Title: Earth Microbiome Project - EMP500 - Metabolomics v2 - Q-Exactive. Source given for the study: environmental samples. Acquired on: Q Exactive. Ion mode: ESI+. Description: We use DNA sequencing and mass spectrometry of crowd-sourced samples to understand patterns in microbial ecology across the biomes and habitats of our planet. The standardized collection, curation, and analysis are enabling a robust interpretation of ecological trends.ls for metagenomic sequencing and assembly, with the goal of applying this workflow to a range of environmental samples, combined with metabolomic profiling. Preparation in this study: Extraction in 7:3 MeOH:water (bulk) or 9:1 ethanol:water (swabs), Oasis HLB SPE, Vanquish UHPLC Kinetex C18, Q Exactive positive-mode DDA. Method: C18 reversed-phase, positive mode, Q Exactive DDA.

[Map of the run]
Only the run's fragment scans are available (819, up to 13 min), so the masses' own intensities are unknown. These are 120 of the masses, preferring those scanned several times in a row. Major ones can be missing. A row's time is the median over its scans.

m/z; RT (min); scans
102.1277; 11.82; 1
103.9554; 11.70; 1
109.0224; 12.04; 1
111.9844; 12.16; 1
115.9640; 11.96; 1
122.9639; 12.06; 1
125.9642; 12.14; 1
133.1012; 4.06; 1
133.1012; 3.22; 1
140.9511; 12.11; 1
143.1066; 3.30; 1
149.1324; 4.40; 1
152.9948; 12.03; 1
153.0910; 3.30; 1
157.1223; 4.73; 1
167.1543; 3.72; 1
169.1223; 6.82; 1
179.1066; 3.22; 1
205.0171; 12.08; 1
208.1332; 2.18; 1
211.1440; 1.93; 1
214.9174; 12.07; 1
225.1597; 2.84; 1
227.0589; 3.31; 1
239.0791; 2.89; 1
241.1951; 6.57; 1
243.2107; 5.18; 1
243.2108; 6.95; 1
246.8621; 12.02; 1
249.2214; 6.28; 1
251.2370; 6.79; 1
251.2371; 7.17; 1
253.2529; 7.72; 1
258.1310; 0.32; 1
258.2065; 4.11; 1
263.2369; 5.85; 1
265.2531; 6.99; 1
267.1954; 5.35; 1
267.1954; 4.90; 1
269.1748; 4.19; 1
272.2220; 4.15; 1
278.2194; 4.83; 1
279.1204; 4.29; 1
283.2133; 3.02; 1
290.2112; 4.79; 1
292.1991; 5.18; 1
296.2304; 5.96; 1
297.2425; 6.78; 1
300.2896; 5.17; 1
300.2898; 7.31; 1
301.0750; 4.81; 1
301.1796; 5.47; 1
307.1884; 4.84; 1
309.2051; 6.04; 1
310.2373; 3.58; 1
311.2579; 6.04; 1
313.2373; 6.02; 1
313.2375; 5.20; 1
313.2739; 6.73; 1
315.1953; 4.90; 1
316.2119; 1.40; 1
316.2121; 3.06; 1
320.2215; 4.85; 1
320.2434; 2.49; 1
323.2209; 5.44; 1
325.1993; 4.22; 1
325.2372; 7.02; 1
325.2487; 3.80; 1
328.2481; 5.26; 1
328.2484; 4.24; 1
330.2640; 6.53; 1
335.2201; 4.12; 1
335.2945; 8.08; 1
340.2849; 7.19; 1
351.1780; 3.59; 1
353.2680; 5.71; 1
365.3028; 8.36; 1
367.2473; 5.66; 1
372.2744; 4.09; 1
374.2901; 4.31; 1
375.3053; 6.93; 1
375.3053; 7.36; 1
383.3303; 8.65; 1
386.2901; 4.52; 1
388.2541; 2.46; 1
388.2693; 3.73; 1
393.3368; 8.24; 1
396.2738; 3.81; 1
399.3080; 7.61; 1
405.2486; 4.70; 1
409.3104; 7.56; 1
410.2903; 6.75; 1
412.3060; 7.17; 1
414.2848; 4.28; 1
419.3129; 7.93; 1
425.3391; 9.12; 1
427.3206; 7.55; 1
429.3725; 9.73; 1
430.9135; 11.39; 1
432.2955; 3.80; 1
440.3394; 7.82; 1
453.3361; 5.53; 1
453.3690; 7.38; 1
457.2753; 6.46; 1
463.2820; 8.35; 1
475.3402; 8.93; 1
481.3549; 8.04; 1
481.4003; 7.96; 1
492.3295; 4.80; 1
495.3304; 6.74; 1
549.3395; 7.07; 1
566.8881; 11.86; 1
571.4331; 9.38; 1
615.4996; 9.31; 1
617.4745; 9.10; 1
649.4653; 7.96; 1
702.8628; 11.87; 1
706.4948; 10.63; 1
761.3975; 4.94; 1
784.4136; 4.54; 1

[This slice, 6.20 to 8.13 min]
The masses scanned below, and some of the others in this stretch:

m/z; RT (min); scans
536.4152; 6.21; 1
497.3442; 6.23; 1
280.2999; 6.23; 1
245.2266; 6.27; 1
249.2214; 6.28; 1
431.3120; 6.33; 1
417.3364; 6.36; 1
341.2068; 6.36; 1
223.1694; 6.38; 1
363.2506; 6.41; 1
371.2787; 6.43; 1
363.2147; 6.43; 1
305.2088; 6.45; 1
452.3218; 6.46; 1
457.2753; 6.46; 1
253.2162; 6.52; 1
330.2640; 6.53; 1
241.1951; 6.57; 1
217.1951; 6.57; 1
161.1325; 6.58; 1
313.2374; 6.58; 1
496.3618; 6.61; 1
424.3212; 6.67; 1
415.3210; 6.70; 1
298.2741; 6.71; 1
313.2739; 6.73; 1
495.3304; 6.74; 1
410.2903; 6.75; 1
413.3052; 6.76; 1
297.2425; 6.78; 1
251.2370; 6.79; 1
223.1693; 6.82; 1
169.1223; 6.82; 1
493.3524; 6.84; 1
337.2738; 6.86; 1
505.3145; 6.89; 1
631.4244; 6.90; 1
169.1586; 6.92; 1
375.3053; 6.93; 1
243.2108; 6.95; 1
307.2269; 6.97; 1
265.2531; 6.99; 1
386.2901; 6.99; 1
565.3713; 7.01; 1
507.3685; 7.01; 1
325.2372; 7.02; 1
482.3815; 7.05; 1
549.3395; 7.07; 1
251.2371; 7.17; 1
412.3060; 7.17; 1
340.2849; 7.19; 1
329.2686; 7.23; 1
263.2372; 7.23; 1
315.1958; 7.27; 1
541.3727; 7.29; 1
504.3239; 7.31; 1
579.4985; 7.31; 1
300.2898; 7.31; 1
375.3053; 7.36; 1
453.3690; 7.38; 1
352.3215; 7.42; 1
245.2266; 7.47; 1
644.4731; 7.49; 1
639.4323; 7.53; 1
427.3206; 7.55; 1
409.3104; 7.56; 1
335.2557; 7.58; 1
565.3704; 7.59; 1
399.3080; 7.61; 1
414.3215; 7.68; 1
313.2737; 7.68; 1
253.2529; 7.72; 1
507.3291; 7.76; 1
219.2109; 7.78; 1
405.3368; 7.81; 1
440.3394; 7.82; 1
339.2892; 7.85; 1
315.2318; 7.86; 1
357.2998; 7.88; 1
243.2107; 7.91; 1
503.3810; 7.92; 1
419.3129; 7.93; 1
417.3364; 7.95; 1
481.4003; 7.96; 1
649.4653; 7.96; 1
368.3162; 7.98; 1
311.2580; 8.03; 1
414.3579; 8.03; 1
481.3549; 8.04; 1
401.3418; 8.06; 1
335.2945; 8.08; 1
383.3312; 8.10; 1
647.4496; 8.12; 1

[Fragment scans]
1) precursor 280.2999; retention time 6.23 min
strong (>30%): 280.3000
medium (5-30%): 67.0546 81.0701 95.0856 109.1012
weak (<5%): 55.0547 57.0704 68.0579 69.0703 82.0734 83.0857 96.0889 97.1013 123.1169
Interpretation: Ion formula C19H38N+; adduct and structure open.
Peak assignments: 280.3000 C19H38N+ (precursor) | 123.1169 C9H15+ loss of C10H23N | 109.1012 C8H13+ loss of C11H25N | 97.1013 C7H13+ loss of C12H25N | 95.0856 C7H11+ loss of C12H27N | 83.0857 C6H11+ loss of C13H27N | 81.0701 C6H9+ loss of C13H29N | 69.0703 C5H9+ | 67.0546 C5H7+ | 57.0704 C4H9+ | 55.0547 C4H7+

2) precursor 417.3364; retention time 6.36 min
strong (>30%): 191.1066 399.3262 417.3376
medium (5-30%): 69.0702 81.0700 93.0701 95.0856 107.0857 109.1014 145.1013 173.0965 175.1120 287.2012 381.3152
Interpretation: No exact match. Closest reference: cholestan-6-oxo-3,5-diol (LMST01010126), CC(C)CCCC(C)C1CCC2C3CC(=O)C4(O)CC(O)CCC4(C)C3CCC12C ([M+H-H2O]+ 401.3414), shifted by +15.9949 (+O). That gives C27H45O3+. Most simply an extra oxygen (hydroxylated or oxidized form), position undetermined. The formula is firmer than the structure.
Peak assignments: 417.3376 C27H45O3+ (precursor) | 399.3262 C27H43O2+ loss of H2O | 381.3152 C27H41O+ loss of 2 H2O | 191.1066 C12H15O2+ | 175.1120 C12H15O+ | 173.0965 C12H13O+ | 145.1013 C11H13+ | 109.1014 C8H13+ | 107.0857 C8H11+ | 95.0856 C7H11+ | 93.0701 C7H9+ | 81.0700 C6H9+ | 69.0702 C5H9+

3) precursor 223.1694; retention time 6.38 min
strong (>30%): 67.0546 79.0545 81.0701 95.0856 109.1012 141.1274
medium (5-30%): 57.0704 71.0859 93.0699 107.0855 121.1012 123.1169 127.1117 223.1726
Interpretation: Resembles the [M+H-H2O]+ spectrum of FA 20:2;O (m/z 307.2632); the precursor differs by -C6H12. Ion formula C14H23O2+. The link is tentative.
Peak assignments: 123.1169 C9H15+ loss of C5H8O2 | 109.1012 C8H13+ loss of C6H10O2 | 107.0855 C8H11+ loss of C6H12O2 | 95.0856 C7H11+ loss of C7H12O2 | 93.0699 C7H9+ loss of C7H14O2 | 81.0701 C6H9+ loss of C8H14O2 | 79.0545 C6H7+ loss of C8H16O2 | 71.0859 C5H11+ loss of C9H12O2 | 67.0546 C5H7+ loss of C9H16O2 | 57.0704 C4H9+ loss of C10H14O2

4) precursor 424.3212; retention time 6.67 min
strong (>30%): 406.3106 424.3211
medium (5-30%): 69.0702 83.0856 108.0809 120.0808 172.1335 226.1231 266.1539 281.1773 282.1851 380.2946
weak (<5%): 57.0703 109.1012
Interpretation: Ion formula C28H42NO2+; adduct and structure open.
Peak assignments: 424.3211 C28H42NO2+ (precursor) | 406.3106 C28H40NO+ loss of H2O | 380.2946 C26H38NO+ loss of C2H4O | 282.1851 C19H24NO+ loss of C9H18O | 281.1773 C19H23NO+• | 266.1539 C18H20NO+ loss of C10H22O | 226.1231 C15H16NO+ loss of C13H26O | 172.1335 C9H18NO2+ | 120.0808 C8H10N+ | 109.1012 C8H13+ | 108.0809 C7H10N+ | 83.0856 C6H11+ | 69.0702 C5H9+ | 57.0703 C4H9+

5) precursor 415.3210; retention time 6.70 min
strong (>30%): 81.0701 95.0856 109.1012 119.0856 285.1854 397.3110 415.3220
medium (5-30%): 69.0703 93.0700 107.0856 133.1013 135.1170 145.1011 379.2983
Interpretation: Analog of 7-Oxocholesterol (CC(C)CCCC(C)C1CCC2C3C(=O)C=C4CC(O)CCC4(C)C3CCC12C); mass difference +13.9793, +O -H2. Likely C27H42O3, observed as [M+H]+. The scaffold is a hypothesis.
Peak assignments: 415.3220 C27H43O3+ (precursor) | 397.3110 C27H41O2+ loss of H2O | 379.2983 C27H39O+ loss of 2 H2O | 285.1854 C19H25O2+ loss of C8H18O | 145.1011 C11H13+ | 119.0856 C9H11+ | 109.1012 C8H13+ | 107.0856 C8H11+ | 95.0856 C7H11+ | 93.0700 C7H9+ | 81.0701 C6H9+ | 69.0703 C5H9+

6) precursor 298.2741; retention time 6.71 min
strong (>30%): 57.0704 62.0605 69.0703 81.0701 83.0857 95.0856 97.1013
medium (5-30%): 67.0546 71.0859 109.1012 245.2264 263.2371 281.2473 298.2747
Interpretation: [M+H]+ of NAE 16:1, C18H35NO2 (rule-based lipid annotation).
Peak assignments: 298.2747 C18H36NO2+ (precursor) | 281.2473 C18H33O2+ loss of NH3 | 263.2371 C18H31O+ loss of H2O + NH3 | 245.2264 C18H29+ loss of 2 H2O + NH3 | 109.1012 C8H13+ loss of C10H23NO2 | 97.1013 C7H13+ | 95.0856 C7H11+ | 83.0857 C6H11+ | 81.0701 C6H9+ | 71.0859 C5H11+ | 69.0703 C5H9+ | 67.0546 C5H7+ | 62.0605 C2H8NO+ | 57.0704 C4H9+

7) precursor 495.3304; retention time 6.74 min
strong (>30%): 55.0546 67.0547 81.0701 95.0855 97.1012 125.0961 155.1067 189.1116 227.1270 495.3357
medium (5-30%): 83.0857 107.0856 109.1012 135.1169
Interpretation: Small ions: 155.1067 C9H15O2+, 125.0961 C8H13O+, 109.1012 C8H13+, 107.0856 C8H11+, 97.1012 C7H13+, 95.0855 C7H11+, 83.0857 C6H11+, 81.0701 C6H9+, 67.0547 C5H7+, 55.0546 C4H7+.

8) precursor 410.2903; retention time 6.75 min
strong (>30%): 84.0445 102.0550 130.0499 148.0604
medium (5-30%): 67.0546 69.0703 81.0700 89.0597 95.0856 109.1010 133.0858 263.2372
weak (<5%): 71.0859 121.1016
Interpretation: Likely formula C23H39NO5 ([M+H]+, ion C23H40NO5+). Likely class: Carboxylic acids and derivatives.
Peak assignments: 263.2372 C18H31O+ loss of C5H9NO4 | 148.0604 C5H10NO4+ | 130.0499 C5H8NO3+ | 109.1010 C8H13+ | 102.0550 C4H8NO2+ | 95.0856 C7H11+ | 84.0445 C4H6NO+ | 81.0700 C6H9+ | 71.0859 C5H11+ | 69.0703 C5H9+ | 67.0546 C5H7+

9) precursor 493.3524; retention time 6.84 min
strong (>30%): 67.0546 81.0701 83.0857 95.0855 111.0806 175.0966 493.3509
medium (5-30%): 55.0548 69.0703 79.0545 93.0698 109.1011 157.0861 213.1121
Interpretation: Ion formula C29H49O6+; adduct and structure open. Likely class: Glycerolipids.
Peak assignments: 493.3509 C29H49O6+ (precursor) | 213.1121 C11H17O4+ | 175.0966 C8H15O4+ | 157.0861 C8H13O3+ | 111.0806 C7H11O+ | 109.1011 C8H13+ | 95.0855 C7H11+ | 93.0698 C7H9+ | 83.0857 C6H11+ | 81.0701 C6H9+ | 79.0545 C6H7+ | 69.0703 C5H9+ | 67.0546 C5H7+ | 55.0548 C4H7+

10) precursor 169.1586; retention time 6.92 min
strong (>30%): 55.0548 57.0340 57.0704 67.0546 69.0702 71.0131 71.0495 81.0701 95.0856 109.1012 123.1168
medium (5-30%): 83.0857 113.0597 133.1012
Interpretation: Likely formula C11H20O ([M+H]+, ion C11H21O+).
Candidates for C11H20O [M+H]+, with the chance of each: 2-undecenal, CCCCCCCCC=CC=O, p=29% | none of these, p=71%
Peak assignments: 123.1168 C9H15+ loss of C2H6O | 109.1012 C8H13+ loss of C3H8O | 95.0856 C7H11+ loss of C4H10O | 83.0857 C6H11+ loss of C5H10O | 81.0701 C6H9+ loss of C5H12O | 71.0495 C4H7O+ loss of C7H14 | 69.0702 C5H9+ loss of C6H12O | 67.0546 C5H7+ loss of C6H14O | 57.0704 C4H9+ loss of C7H12O | 57.0340 C3H5O+ loss of C8H16 | 55.0548 C4H7+ loss of C7H14O

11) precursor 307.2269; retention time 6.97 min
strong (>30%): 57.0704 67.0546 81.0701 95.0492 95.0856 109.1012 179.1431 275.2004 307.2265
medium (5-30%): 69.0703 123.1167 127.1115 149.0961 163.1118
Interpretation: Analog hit: FA 17:2;O | [M+H-H2O]+ | delta +42.0106 | +C2H2O. That gives C19H31O3+. Likely change: an acetyl group added. The link is tentative.
Peak assignments: 307.2265 C19H31O3+ (precursor) | 179.1431 C12H19O+ loss of C7H12O2 | 163.1118 C11H15O+ loss of C8H16O2 | 149.0961 C10H13O+ loss of C9H18O2 | 123.1167 C9H15+ loss of C10H16O3 | 109.1012 C8H13+ loss of C11H18O3 | 95.0856 C7H11+ | 81.0701 C6H9+ | 69.0703 C5H9+ | 67.0546 C5H7+ | 57.0704 C4H9+

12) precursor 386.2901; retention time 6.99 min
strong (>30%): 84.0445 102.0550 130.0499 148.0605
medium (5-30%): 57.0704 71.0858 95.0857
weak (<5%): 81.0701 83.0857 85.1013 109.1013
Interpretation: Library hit: OC(=O)C(CCC(=O)O)NC(=O)CCCCCCCCCCCCCCC; C21H39NO5; [M+H]+. Chain, branch and double-bond positions are not determined.
Peak assignments: 148.0605 C5H10NO4+ | 130.0499 C5H8NO3+ | 109.1013 C8H13+ | 102.0550 C4H8NO2+ | 95.0857 C7H11+ | 85.1013 C6H13+ | 84.0445 C4H6NO+ | 83.0857 C6H11+ | 81.0701 C6H9+

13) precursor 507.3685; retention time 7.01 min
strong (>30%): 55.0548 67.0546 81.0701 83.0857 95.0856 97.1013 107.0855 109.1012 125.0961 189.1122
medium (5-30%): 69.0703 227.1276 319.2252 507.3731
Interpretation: Ion formula C30H51O6+; adduct and structure open.
Peak assignments: 507.3731 C30H51O6+ (precursor) | 227.1276 C12H19O4+ | 189.1122 C9H17O4+ | 125.0961 C8H13O+ | 109.1012 C8H13+ | 107.0855 C8H11+ | 97.1013 C7H13+ | 95.0856 C7H11+ | 83.0857 C6H11+ | 81.0701 C6H9+ | 69.0703 C5H9+ | 67.0546 C5H7+ | 55.0548 C4H7+

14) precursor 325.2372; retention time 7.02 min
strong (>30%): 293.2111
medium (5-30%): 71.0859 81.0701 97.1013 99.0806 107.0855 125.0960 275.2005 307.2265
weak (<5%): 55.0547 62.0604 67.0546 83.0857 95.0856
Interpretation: Tentatively the lipid FA 18:3;O2 methyl ester (C19H32O4, [M+H]+).
Peak assignments: 307.2265 C19H31O3+ loss of H2O | 293.2111 C18H29O3+ loss of CH4O | 275.2005 C18H27O2+ | 125.0960 C8H13O+ | 107.0855 C8H11+ | 99.0806 C6H11O+ | 97.1013 C7H13+ | 95.0856 C7H11+ | 83.0857 C6H11+ | 81.0701 C6H9+ | 71.0859 C5H11+ | 67.0546 C5H7+

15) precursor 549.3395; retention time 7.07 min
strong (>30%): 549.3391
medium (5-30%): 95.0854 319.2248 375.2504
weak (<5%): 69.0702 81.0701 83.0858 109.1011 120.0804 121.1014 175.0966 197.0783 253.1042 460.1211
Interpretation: Small ions: 120.0804 C8H10N+, 109.1011 C8H13+, 95.0854 C7H11+, 83.0858 C6H11+, 81.0701 C6H9+, 69.0702 C5H9+.

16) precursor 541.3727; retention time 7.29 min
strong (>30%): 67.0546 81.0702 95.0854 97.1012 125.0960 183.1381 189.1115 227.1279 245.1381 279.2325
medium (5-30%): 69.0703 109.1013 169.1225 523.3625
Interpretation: Tentative composition C30H53O8+.
Peak assignments: 523.3625 C30H51O7+ loss of H2O | 279.2325 C18H31O2+ | 245.1381 C12H21O5+ | 227.1279 C12H19O4+ | 189.1115 C9H17O4+ | 183.1381 C11H19O2+ | 169.1225 C10H17O2+ | 125.0960 C8H13O+ | 109.1013 C8H13+ | 97.1012 C7H13+ | 95.0854 C7H11+ | 81.0702 C6H9+ | 69.0703 C5H9+ | 67.0546 C5H7+

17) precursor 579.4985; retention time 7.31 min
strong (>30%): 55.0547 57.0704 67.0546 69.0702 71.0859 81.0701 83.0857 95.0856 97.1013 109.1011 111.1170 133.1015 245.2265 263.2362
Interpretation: The ion is best explained as C36H67O5+.
Peak assignments: 263.2362 C18H31O+ | 245.2265 C18H29+ | 111.1170 C8H15+ | 109.1011 C8H13+ | 97.1013 C7H13+ | 95.0856 C7H11+ | 83.0857 C6H11+ | 81.0701 C6H9+ | 71.0859 C5H11+ | 69.0702 C5H9+ | 67.0546 C5H7+ | 57.0704 C4H9+ | 55.0547 C4H7+

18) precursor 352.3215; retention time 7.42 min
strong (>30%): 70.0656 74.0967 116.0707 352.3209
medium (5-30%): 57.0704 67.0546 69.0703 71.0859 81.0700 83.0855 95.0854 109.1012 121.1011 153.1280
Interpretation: Ion formula C22H42NO2+; adduct and structure open.
Peak assignments: 352.3209 C22H42NO2+ (precursor) | 153.1280 C10H17O+ loss of C12H25NO | 109.1012 C8H13+ | 95.0854 C7H11+ | 83.0855 C6H11+ | 81.0700 C6H9+ | 71.0859 C5H11+ | 69.0703 C5H9+ | 67.0546 C5H7+ | 57.0704 C4H9+

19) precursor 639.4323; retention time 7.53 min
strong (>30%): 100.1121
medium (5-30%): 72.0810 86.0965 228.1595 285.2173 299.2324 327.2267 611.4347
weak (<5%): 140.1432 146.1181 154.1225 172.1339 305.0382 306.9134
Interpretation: Likely formula C33H58N4O8 ([M+H]+, ion C33H59N4O8+). Likely class: Peptidomimetics.
Peak assignments: 327.2267 C17H31N2O4+ | 299.2324 C16H31N2O3+ | 285.2173 C15H29N2O3+ | 228.1595 C12H22NO3+ | 172.1339 C9H18NO2+ | 154.1225 C9H16NO+ | 100.1121 C6H14N+ | 86.0965 C5H12N+ | 72.0810 C4H10N+

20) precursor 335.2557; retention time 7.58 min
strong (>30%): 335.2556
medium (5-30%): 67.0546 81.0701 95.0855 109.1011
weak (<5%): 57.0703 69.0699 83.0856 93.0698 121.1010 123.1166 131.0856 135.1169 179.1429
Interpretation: Ion formula C19H36NaO3+; adduct and structure open. Another ion of the same compound would help confirm this.
Peak assignments: 335.2556 C19H36NaO3+ (precursor) | 179.1429 C12H19O+ | 131.0856 C10H11+ | 123.1166 C9H15+ | 109.1011 C8H13+ | 95.0855 C7H11+ | 93.0698 C7H9+ | 83.0856 C6H11+ | 81.0701 C6H9+ | 69.0699 C5H9+ | 67.0546 C5H7+ | 57.0703 C4H9+

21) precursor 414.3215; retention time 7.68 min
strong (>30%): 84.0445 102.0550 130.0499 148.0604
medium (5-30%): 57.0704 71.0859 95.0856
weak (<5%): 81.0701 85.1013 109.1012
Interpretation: [M+H]+ of Glu-C18:0 (C23H43NO5); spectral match. CCCCCCCCCCCCCCCCCC(=O)NC(CCC(=O)O)C(=O)O The spectrum does not place double bonds or branches.
Peak assignments: 148.0604 C5H10NO4+ | 130.0499 C5H8NO3+ | 109.1012 C8H13+ | 102.0550 C4H8NO2+ | 95.0856 C7H11+ | 85.1013 C6H13+ | 84.0445 C4H6NO+ | 81.0701 C6H9+

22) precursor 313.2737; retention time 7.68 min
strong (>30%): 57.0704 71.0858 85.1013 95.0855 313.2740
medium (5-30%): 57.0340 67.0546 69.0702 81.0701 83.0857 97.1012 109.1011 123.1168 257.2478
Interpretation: Ion formula C19H37O3+; adduct and structure open. Likely class: Glycerolipids.
Peak assignments: 313.2740 C19H37O3+ (precursor) | 257.2478 C16H33O2+ loss of C3H4O | 123.1168 C9H15+ loss of C10H22O3 | 109.1011 C8H13+ | 97.1012 C7H13+ | 95.0855 C7H11+ | 85.1013 C6H13+ | 83.0857 C6H11+ | 81.0701 C6H9+ | 71.0858 C5H11+ | 69.0702 C5H9+ | 67.0546 C5H7+ | 57.0704 C4H9+ | 57.0340 C3H5O+

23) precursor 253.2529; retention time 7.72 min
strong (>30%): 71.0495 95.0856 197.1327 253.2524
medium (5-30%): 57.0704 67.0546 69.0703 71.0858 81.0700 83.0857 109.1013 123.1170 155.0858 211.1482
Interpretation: Ion formula C17H33O+; adduct and structure open.
Peak assignments: 253.2524 C17H33O+ (precursor) | 123.1170 C9H15+ loss of C8H18O | 109.1013 C8H13+ loss of C9H20O | 95.0856 C7H11+ loss of C10H22O | 83.0857 C6H11+ loss of C11H22O | 81.0700 C6H9+ loss of C11H24O | 71.0858 C5H11+ loss of C12H22O | 71.0495 C4H7O+ loss of C13H26 | 69.0703 C5H9+ loss of C12H24O | 67.0546 C5H7+ loss of C12H26O | 57.0704 C4H9+ loss of C13H24O

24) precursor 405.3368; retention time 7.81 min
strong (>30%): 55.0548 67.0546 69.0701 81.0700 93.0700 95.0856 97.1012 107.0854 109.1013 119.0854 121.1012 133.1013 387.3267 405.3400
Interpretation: Ion formula C26H45O3+; adduct and structure open.
Peak assignments: 405.3400 C26H45O3+ (precursor) | 387.3267 C26H43O2+ loss of H2O | 119.0854 C9H11+ | 109.1013 C8H13+ | 107.0854 C8H11+ | 97.1012 C7H13+ | 95.0856 C7H11+ | 93.0700 C7H9+ | 81.0700 C6H9+ | 69.0701 C5H9+ | 67.0546 C5H7+ | 55.0548 C4H7+

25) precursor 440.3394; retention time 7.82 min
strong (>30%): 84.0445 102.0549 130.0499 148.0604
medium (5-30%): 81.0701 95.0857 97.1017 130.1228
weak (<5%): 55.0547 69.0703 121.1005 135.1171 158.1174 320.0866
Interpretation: Small ions: 148.0604 C5H10NO4+, 130.1228 C7H16NO+, 130.0499 C5H8NO3+, 102.0549 C4H8NO2+, 97.1017 C7H13+, 95.0857 C7H11+, 84.0445 C4H6NO+, 81.0701 C6H9+.

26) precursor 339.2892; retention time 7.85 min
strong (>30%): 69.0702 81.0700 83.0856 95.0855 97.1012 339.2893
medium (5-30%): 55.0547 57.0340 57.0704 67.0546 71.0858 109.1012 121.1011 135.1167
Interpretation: Ion formula C21H39O3+; adduct and structure open. Likely class: Glycerolipids.
Peak assignments: 339.2893 C21H39O3+ (precursor) | 109.1012 C8H13+ | 97.1012 C7H13+ | 95.0855 C7H11+ | 83.0856 C6H11+ | 81.0700 C6H9+ | 71.0858 C5H11+ | 69.0702 C5H9+ | 67.0546 C5H7+ | 57.0704 C4H9+ | 57.0340 C3H5O+ | 55.0547 C4H7+

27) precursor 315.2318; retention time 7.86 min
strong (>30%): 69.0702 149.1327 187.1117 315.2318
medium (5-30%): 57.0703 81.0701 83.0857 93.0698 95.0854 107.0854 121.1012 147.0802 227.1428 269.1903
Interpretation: Ion formula C21H31O2+; adduct and structure open.
Peak assignments: 315.2318 C21H31O2+ (precursor) | 269.1903 C19H25O+ loss of C2H6O | 227.1428 C16H19O+ loss of C5H12O | 187.1117 C13H15O+ loss of C8H16O | 149.1327 C11H17+ loss of C10H14O2 | 147.0802 C10H11O+ loss of C11H20O | 107.0854 C8H11+ | 95.0854 C7H11+ | 93.0698 C7H9+ | 83.0857 C6H11+ | 81.0701 C6H9+ | 69.0702 C5H9+ | 57.0703 C4H9+

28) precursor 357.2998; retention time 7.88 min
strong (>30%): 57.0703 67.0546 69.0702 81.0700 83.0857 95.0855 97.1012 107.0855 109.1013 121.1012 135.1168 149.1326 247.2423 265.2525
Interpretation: Lipid MG 18:1 (C21H40O4, [M+H]+); chains and positions are not fixed.
Peak assignments: 265.2525 C18H33O+ loss of C3H8O3 | 247.2423 C18H31+ | 149.1326 C11H17+ | 109.1013 C8H13+ | 107.0855 C8H11+ | 97.1012 C7H13+ | 95.0855 C7H11+ | 83.0857 C6H11+ | 81.0700 C6H9+ | 69.0702 C5H9+ | 67.0546 C5H7+ | 57.0703 C4H9+

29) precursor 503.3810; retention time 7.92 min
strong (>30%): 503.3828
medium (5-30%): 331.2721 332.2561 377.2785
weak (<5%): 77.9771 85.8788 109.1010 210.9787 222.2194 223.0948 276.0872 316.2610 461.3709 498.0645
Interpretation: Ion formula C28H52N2NaO4+; adduct and structure open. Another ion of the same compound would help confirm this.
Peak assignments: 503.3828 C28H52N2NaO4+ (precursor) | 461.3709 C26H50N2NaO3+ loss of C2H2O | 377.2785 C20H38N2NaO3+ loss of C8H14O | 332.2561 C19H35NNaO2+ loss of C9H17NO2 | 331.2721 C19H36N2NaO+ loss of C9H16O3 | 316.2610 C19H35NNaO+ loss of C9H17NO3 | 223.0948 C10H16NaO4+ | 222.2194 C13H29NNa+ | 109.1010 C8H13+

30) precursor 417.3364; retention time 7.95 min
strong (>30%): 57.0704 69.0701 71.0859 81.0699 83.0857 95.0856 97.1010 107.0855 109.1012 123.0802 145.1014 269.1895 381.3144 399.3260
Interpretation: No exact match. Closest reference: cholestan-6-oxo-3,5-diol (LMST01010126), CC(C)CCCC(C)C1CCC2C3CC(=O)C4(O)CC(O)CCC4(C)C3CCC12C ([M+H-H2O]+ 401.3414), shifted by +15.9949 (+O). That gives C27H45O3+. The scaffold is a hypothesis.
Peak assignments: 399.3260 C27H43O2+ loss of H2O | 381.3144 C27H41O+ loss of 2 H2O | 145.1014 C11H13+ | 123.0802 C8H11O+ | 109.1012 C8H13+ | 107.0855 C8H11+ | 97.1010 C7H13+ | 95.0856 C7H11+ | 83.0857 C6H11+ | 81.0699 C6H9+ | 71.0859 C5H11+ | 69.0701 C5H9+ | 57.0704 C4H9+

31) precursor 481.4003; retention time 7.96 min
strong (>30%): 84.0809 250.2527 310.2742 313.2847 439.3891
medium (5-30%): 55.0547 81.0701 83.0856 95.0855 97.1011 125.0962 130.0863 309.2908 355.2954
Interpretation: Ion formula C28H53N2O4+; adduct and structure open.
Peak assignments: 439.3891 C26H51N2O3+ loss of C2H2O | 355.2954 C20H39N2O3+ loss of C8H14O | 313.2847 C18H37N2O2+ loss of C10H16O2 | 310.2742 C19H36NO2+ loss of C9H17NO2 | 309.2908 C19H37N2O+ loss of C9H16O3 | 250.2527 C17H32N+ | 130.0863 C6H12NO2+ | 125.0962 C8H13O+ | 97.1011 C7H13+ | 95.0855 C7H11+ | 84.0809 C5H10N+ | 83.0856 C6H11+ | 81.0701 C6H9+ | 55.0547 C4H7+

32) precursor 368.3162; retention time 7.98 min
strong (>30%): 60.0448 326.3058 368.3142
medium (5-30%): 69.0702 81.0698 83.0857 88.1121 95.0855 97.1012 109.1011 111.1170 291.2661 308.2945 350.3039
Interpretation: Tentative composition C22H42NO3+.
Peak assignments: 368.3142 C22H42NO3+ (precursor) | 326.3058 C20H40NO2+ loss of C2H2O | 308.2945 C20H38NO+ loss of C2H4O2 | 111.1170 C8H15+ | 109.1011 C8H13+ | 97.1012 C7H13+ | 95.0855 C7H11+ | 88.1121 C5H14N+ | 83.0857 C6H11+ | 81.0698 C6H9+ | 69.0702 C5H9+ | 60.0448 C2H6NO+

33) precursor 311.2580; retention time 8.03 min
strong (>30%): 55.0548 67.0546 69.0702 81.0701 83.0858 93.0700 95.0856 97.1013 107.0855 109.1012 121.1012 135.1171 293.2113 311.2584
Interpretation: Ion formula C19H35O3+; adduct and structure open.
Peak assignments: 311.2584 C19H35O3+ (precursor) | 109.1012 C8H13+ | 107.0855 C8H11+ | 97.1013 C7H13+ | 95.0856 C7H11+ | 93.0700 C7H9+ | 83.0858 C6H11+ | 81.0701 C6H9+ | 69.0702 C5H9+ | 67.0546 C5H7+ | 55.0548 C4H7+

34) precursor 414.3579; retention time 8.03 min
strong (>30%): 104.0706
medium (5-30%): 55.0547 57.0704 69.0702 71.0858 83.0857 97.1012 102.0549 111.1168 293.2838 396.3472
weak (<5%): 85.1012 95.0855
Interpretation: Ion formula C24H48NO4+; adduct and structure open. Likely class: Carboxylic acids and derivatives.
Peak assignments: 396.3472 C24H46NO3+ loss of H2O | 293.2838 C20H37O+ loss of C4H11NO3 | 111.1168 C8H15+ | 104.0706 C4H10NO2+ | 102.0549 C4H8NO2+ | 97.1012 C7H13+ | 85.1012 C6H13+ | 83.0857 C6H11+ | 71.0858 C5H11+ | 69.0702 C5H9+ | 57.0704 C4H9+ | 55.0547 C4H7+

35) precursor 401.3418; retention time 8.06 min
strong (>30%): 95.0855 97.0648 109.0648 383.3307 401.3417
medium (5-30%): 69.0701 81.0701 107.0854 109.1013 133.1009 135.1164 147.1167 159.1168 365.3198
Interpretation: Ion formula C27H45O2+; adduct and structure open. Likely class: Steroids and steroid derivatives.
Peak assignments: 401.3417 C27H45O2+ (precursor) | 383.3307 C27H43O+ loss of H2O | 365.3198 C27H41+ loss of 2 H2O | 159.1168 C12H15+ | 147.1167 C11H15+ | 109.1013 C8H13+ | 109.0648 C7H9O+ | 107.0854 C8H11+ | 97.0648 C6H9O+ | 95.0855 C7H11+ | 81.0701 C6H9+ | 69.0701 C5H9+

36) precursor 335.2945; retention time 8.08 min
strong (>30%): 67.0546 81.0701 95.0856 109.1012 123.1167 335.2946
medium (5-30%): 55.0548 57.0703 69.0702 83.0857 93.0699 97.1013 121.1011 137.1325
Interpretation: Ion formula C22H39O2+; adduct and structure open. Likely class: Fatty Acyls.
Peak assignments: 335.2946 C22H39O2+ (precursor) | 137.1325 C10H17+ loss of C12H22O2 | 123.1167 C9H15+ | 109.1012 C8H13+ | 97.1013 C7H13+ | 95.0856 C7H11+ | 93.0699 C7H9+ | 83.0857 C6H11+ | 81.0701 C6H9+ | 69.0702 C5H9+ | 67.0546 C5H7+ | 57.0703 C4H9+ | 55.0548 C4H7+

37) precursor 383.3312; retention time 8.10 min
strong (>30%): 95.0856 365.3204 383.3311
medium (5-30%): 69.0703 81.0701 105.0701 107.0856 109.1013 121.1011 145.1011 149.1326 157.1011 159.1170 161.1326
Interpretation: Ion formula C27H43O+; adduct and structure open. Likely class: Steroids and steroid derivatives.
Peak assignments: 383.3311 C27H43O+ (precursor) | 365.3204 C27H41+ loss of H2O | 161.1326 C12H17+ | 159.1170 C12H15+ | 157.1011 C12H13+ | 149.1326 C11H17+ | 145.1011 C11H13+ | 109.1013 C8H13+ | 107.0856 C8H11+ | 105.0701 C8H9+ | 95.0856 C7H11+ | 81.0701 C6H9+ | 69.0703 C5H9+

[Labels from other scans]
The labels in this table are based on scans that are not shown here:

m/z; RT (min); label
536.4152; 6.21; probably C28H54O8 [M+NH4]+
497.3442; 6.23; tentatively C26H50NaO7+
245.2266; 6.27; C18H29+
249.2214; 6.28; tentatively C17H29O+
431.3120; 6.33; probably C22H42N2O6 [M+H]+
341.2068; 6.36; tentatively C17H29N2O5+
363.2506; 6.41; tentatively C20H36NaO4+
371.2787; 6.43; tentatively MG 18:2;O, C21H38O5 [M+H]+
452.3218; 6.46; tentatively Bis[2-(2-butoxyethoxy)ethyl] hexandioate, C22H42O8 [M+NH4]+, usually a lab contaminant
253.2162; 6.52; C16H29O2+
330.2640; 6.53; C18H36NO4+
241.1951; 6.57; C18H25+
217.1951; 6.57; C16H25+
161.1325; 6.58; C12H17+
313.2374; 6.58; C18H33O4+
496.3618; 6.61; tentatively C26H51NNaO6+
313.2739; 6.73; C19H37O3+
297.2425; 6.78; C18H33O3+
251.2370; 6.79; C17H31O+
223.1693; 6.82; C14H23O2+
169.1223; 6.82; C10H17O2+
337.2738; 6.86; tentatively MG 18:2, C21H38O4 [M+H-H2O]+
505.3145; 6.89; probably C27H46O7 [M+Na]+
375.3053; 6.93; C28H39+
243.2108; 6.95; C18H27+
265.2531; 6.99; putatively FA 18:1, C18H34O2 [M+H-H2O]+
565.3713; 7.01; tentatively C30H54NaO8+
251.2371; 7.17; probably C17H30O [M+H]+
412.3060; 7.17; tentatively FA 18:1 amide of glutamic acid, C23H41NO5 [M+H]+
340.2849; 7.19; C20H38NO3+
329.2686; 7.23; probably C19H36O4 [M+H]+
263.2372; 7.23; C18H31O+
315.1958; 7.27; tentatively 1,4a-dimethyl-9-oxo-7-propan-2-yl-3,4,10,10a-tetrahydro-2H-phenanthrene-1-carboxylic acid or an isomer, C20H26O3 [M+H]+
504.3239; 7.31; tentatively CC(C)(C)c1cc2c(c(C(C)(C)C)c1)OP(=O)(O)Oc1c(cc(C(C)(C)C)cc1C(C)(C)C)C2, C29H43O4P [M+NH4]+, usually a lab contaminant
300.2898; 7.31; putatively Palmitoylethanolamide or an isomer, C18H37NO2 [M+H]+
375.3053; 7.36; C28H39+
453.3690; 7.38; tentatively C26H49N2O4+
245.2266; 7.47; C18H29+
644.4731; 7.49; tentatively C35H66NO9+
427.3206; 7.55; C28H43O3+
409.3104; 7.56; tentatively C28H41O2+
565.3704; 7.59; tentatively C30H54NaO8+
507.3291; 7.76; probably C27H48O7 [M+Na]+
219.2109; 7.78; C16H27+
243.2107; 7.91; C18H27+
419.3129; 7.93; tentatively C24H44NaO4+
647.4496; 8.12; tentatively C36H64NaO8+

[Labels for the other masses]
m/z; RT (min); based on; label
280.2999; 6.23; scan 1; C19H38N+
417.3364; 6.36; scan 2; C27H45O3+
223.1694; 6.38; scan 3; C14H23O2+
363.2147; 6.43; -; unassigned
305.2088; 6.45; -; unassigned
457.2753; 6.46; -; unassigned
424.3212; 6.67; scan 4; C28H42NO2+
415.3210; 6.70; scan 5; probably C27H42O3 [M+H]+
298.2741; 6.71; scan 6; NAE 16:1, C18H35NO2 [M+H]+
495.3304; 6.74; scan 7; unassigned
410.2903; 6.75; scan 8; probably C23H39NO5 [M+H]+
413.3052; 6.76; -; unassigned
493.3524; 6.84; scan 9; C29H49O6+
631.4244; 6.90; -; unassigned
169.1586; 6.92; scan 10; probably C11H20O [M+H]+
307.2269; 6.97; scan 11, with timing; probably [M+H-H2O]+ of the molecule that gives 325.2372 (tentatively FA 18:3;O2 methyl ester)
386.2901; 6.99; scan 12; putatively CCCCCCCCCCCCCCCC(=O)NC(CCC(=O)O)C(=O)O or an isomer, C21H39NO5 [M+H]+
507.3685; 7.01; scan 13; C30H51O6+
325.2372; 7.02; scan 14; tentatively FA 18:3;O2 methyl ester, C19H32O4 [M+H]+
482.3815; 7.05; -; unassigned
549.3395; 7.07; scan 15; unassigned
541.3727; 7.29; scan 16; tentatively C30H53O8+
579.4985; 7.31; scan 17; C36H67O5+
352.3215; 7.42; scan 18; C22H42NO2+
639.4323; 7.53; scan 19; probably C33H58N4O8 [M+H]+
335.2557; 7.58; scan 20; probably C19H36NaO3+
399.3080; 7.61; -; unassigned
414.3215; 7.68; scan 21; putatively Glu-C18:0 or an isomer, C23H43NO5 [M+H]+
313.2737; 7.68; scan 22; C19H37O3+
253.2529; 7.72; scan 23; C17H33O+
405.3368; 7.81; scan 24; C26H45O3+
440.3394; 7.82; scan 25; unassigned
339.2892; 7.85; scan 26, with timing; probably [M+H-H2O]+ of the molecule that gives 357.2998 (MG 18:1)
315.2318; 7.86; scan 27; C21H31O2+
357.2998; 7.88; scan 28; MG 18:1, C21H40O4 [M+H]+
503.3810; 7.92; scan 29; probably C28H52N2NaO4+
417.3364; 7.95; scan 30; C27H45O3+
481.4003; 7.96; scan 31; C28H53N2O4+
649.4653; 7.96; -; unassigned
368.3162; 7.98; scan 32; tentatively C22H42NO3+
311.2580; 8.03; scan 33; C19H35O3+
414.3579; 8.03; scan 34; C24H48NO4+
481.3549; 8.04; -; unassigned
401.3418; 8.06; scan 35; C27H45O2+
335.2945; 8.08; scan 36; C22H39O2+
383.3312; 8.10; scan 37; C27H43O+

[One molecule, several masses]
- At 7.02 min, 2 masses probably come from one molecule, tentatively FA 18:3;O2 methyl ester (C19H32O4): 325.2372 [M+H]+ and 307.2269 [M+H-H2O]+.
- At 7.88 min, 2 masses probably come from one molecule, MG 18:1 (C21H40O4): 357.2998 [M+H]+ and 339.2892 [M+H-H2O]+.